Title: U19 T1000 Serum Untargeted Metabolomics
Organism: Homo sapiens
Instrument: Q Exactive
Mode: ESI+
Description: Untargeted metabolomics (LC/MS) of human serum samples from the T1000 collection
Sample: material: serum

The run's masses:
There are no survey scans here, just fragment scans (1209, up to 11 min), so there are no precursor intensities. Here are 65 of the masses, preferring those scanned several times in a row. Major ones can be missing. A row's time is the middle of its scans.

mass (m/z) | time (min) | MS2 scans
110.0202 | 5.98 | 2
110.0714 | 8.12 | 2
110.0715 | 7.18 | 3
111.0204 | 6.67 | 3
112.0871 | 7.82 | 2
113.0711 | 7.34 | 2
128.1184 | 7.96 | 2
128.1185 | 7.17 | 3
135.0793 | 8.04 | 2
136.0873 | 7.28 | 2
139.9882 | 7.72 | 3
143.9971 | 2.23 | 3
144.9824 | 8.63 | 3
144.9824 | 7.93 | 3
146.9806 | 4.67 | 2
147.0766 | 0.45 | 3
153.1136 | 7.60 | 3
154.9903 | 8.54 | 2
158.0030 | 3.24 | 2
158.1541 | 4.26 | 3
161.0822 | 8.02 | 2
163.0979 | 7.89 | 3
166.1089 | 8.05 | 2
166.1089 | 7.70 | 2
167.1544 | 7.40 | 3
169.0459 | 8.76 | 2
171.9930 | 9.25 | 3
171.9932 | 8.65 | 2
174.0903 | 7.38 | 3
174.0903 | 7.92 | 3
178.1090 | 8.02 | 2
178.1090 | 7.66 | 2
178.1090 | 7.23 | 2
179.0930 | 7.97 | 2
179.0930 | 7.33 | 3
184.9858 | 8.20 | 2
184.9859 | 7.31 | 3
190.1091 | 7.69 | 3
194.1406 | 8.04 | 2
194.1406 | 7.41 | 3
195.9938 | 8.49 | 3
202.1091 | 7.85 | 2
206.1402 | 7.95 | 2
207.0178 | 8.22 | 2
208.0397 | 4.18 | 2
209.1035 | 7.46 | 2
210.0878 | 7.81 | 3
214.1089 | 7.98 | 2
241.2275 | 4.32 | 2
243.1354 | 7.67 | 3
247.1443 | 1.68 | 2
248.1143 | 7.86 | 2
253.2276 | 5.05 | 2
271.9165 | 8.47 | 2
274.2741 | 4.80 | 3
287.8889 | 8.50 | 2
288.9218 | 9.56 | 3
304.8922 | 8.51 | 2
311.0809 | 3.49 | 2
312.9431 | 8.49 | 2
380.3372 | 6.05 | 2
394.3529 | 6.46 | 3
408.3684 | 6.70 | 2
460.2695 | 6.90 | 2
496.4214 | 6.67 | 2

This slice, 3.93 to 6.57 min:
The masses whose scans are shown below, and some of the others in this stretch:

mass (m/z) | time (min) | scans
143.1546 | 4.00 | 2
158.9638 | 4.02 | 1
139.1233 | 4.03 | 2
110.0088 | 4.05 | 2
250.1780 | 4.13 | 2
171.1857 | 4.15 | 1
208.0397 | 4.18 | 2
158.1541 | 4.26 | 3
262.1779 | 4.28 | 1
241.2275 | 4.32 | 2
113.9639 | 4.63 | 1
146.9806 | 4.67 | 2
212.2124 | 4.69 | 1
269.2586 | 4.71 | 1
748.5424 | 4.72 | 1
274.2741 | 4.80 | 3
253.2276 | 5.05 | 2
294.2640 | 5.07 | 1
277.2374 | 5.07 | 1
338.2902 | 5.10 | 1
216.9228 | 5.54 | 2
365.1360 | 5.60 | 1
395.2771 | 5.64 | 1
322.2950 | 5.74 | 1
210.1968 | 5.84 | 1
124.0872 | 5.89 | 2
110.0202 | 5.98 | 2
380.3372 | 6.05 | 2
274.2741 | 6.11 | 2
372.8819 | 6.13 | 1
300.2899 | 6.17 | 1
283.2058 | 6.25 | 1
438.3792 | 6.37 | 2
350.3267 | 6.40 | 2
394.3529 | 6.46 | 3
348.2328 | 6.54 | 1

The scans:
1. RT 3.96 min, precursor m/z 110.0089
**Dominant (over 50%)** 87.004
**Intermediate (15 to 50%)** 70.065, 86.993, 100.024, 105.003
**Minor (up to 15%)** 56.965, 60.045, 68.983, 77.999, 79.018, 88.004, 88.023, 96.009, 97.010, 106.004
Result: Reads as magnesium adduct ion (MgC3H4NO2+).

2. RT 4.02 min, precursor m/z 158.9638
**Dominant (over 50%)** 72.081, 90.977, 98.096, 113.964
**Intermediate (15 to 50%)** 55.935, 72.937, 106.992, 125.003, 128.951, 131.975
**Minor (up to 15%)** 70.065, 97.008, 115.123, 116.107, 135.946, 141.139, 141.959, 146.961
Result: Likely salt cluster ion. This scan alone may not settle the call.

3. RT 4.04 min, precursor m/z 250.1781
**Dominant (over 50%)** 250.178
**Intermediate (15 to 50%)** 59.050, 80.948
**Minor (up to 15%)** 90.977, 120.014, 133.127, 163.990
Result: Composition C13H25NNaO2+; not identified further. Another ion of the same compound would help confirm this.

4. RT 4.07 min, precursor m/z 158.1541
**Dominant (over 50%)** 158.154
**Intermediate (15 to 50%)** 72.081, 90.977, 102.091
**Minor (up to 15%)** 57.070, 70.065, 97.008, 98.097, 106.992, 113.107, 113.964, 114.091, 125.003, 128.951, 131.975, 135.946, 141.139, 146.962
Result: Fragments: 114.091 C6H12NO+, 102.091 C5H12NO+, 98.097 C6H12N+, 72.081 C4H10N+. Likely formula C9H19NO ([M+H]+, ion C9H20NO+).

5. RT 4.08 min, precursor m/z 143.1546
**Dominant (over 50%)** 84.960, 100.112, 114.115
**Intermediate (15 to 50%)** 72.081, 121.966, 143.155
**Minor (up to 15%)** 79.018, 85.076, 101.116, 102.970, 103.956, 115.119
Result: Assigned ions: 100.112 C6H14N+, 85.076 C4H9N2+, 72.081 C4H10N+. Likely formula C8H18N2 ([M+H]+, ion C8H19N2+).

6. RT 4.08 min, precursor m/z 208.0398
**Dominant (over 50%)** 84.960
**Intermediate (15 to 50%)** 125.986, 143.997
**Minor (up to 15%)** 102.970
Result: Reads as calcium adduct ion (CaC7H10N3O2+).

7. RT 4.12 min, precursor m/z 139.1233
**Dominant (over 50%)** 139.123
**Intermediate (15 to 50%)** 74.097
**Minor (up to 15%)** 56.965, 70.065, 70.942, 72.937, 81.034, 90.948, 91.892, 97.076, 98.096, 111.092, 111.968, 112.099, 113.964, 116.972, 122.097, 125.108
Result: Best ion formula, uncertain: C8H15N2+. This scan alone may not settle the call.

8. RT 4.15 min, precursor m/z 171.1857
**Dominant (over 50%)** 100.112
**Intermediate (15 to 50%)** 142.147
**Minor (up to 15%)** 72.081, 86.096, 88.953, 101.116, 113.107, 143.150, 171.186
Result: Fragments: 100.112 C6H14N+, 72.081 C4H10N+. Likely formula C10H22N2 ([M+H]+, ion C10H23N2+).
Possible structures for C10H22N2 [M+H]+ (probability):
- N,N,N',N'-tetraethylethene-1,2-diamine, CCN(C=CN(CC)CC)CC 0.17
- none of these 0.83

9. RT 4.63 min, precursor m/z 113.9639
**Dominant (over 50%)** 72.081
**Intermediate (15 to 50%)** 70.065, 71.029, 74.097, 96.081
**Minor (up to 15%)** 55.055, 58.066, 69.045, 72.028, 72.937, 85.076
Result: No annotation.

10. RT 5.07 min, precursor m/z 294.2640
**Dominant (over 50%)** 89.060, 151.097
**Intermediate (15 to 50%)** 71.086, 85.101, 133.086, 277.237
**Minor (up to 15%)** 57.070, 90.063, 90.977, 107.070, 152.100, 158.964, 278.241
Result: Assigned ions: 151.097 C6H15O4+, 71.086 C5H11+. Likely formula C15H32O4 ([M+NH4]+, ion C15H36NO4+). Class: Organooxygen compounds.
Possible structures for C15H32O4 [M+NH4]+ (probability):
- 2-[2-(2-nonoxyethoxy)ethoxy]ethanol, CCCCCCCCCOCCOCCOCCO 0.49
- 2-[2-[2-(7-methyloctoxy)ethoxy]ethoxy]ethanol, CC(C)CCCCCCOCCOCCOCCO 0.04
- 2-[2-[2-(6-methyloctoxy)ethoxy]ethoxy]ethanol, CCC(C)CCCCCOCCOCCOCCO 0.04
- none of these 0.43

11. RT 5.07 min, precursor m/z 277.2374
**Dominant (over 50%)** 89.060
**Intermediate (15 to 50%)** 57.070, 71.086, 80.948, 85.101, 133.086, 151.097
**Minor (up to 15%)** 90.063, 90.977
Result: Elutes with scan 10, and together they fit one molecule, C15H32O4, as [M+NH4]+ there and [M+H]+ here. Fragment formulas: 151.097 C6H15O4+, 85.101 C6H13+, 71.086 C5H11+, 57.070 C4H9+. Tentatively 2-[2-(2-nonoxyethoxy)ethoxy]ethanol, CCCCCCCCCOCCOCCOCCO (C15H32O4, [M+H]+). Class: Organooxygen compounds.
Possible structures for C15H32O4 [M+H]+ (probability):
- 2-[2-(2-nonoxyethoxy)ethoxy]ethanol, CCCCCCCCCOCCOCCOCCO 0.63
- none of these 0.37

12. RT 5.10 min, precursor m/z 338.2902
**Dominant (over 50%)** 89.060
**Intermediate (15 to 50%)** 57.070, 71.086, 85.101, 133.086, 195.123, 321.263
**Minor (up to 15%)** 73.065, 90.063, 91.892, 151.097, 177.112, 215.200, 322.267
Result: Peaks explained: 321.263 C17H37O5+, 71.086 C5H11+. Likely formula C17H36O5 ([M+NH4]+, ion C17H40NO5+). Class: Organooxygen compounds.
Possible structures for C17H36O5 [M+NH4]+ (probability):
- 2-[2-[2-(2-nonoxyethoxy)ethoxy]ethoxy]ethanol, CCCCCCCCCOCCOCCOCCOCCO 0.29
- 2-[2-[2-[2-(7-methyloctoxy)ethoxy]ethoxy]ethoxy]ethanol, CC(C)CCCCCCOCCOCCOCCOCCO 0.18
- 2-[2-[2-[2-(6-methyloctoxy)ethoxy]ethoxy]ethoxy]ethanol, CCC(C)CCCCCOCCOCCOCCOCCO 0.09
- none of these 0.44

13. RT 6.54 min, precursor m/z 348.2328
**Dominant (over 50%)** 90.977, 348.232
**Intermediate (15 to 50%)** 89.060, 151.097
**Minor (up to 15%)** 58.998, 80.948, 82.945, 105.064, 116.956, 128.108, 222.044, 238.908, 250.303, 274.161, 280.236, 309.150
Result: Fragments with one fitting formula: 89.060 C4H9O2+. Often a marker: 89.060 (polyethylene glycol unit); isomers are possible.

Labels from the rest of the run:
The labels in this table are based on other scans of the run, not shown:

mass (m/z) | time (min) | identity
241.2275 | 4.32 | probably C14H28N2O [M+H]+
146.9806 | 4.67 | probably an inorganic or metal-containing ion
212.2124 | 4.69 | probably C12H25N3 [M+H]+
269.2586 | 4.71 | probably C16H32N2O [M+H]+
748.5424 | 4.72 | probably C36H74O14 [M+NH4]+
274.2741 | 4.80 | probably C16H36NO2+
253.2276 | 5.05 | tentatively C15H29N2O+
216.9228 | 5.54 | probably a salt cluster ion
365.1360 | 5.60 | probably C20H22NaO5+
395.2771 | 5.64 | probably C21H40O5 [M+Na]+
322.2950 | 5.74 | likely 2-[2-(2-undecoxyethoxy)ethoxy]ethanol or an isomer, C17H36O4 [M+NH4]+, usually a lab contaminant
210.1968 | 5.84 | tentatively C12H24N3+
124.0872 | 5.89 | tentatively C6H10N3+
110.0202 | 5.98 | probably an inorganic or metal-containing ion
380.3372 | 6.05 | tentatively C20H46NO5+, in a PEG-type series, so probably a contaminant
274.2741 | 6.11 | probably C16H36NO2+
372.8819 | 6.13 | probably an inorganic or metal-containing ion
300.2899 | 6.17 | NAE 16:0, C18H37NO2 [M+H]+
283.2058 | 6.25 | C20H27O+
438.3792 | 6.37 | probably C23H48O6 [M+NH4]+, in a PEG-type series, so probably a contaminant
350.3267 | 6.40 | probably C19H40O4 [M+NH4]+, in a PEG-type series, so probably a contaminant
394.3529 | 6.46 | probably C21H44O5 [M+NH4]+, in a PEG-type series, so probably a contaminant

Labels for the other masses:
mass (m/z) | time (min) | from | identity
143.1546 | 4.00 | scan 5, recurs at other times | probably C8H18N2 [M+H]+ (perhaps background, or a peak's tail)
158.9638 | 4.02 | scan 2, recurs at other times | probably a salt cluster ion (perhaps background, or a peak's tail)
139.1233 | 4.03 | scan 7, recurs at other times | tentatively C8H15N2+ (perhaps background, or a peak's tail)
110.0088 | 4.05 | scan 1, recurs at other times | probably a magnesium adduct ion (perhaps background, or a peak's tail)
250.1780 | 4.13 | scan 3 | probably C13H25NNaO2+
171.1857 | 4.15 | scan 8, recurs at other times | probably C10H22N2 [M+H]+ (perhaps background, or a peak's tail)
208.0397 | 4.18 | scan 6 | probably a calcium adduct ion
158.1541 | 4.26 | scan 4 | probably C9H19NO [M+H]+
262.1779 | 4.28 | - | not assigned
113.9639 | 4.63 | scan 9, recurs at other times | not assigned (perhaps background, or a peak's tail)
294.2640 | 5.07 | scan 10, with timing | probably [M+NH4]+ of the molecule that gives 277.2374 (tentatively 2-[2-(2-nonoxyethoxy)ethoxy]ethanol), usually a lab contaminant
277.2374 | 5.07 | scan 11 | tentatively 2-[2-(2-nonoxyethoxy)ethoxy]ethanol, C15H32O4 [M+H]+, usually a lab contaminant
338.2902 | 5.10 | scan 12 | probably C17H36O5 [M+NH4]+
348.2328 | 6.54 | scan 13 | not assigned

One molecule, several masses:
- At 5.07 min, 2 masses probably come from one molecule, tentatively 2-[2-(2-nonoxyethoxy)ethoxy]ethanol (C15H32O4), usually a lab contaminant: 277.2374 [M+H]+ and 294.2640 [M+NH4]+.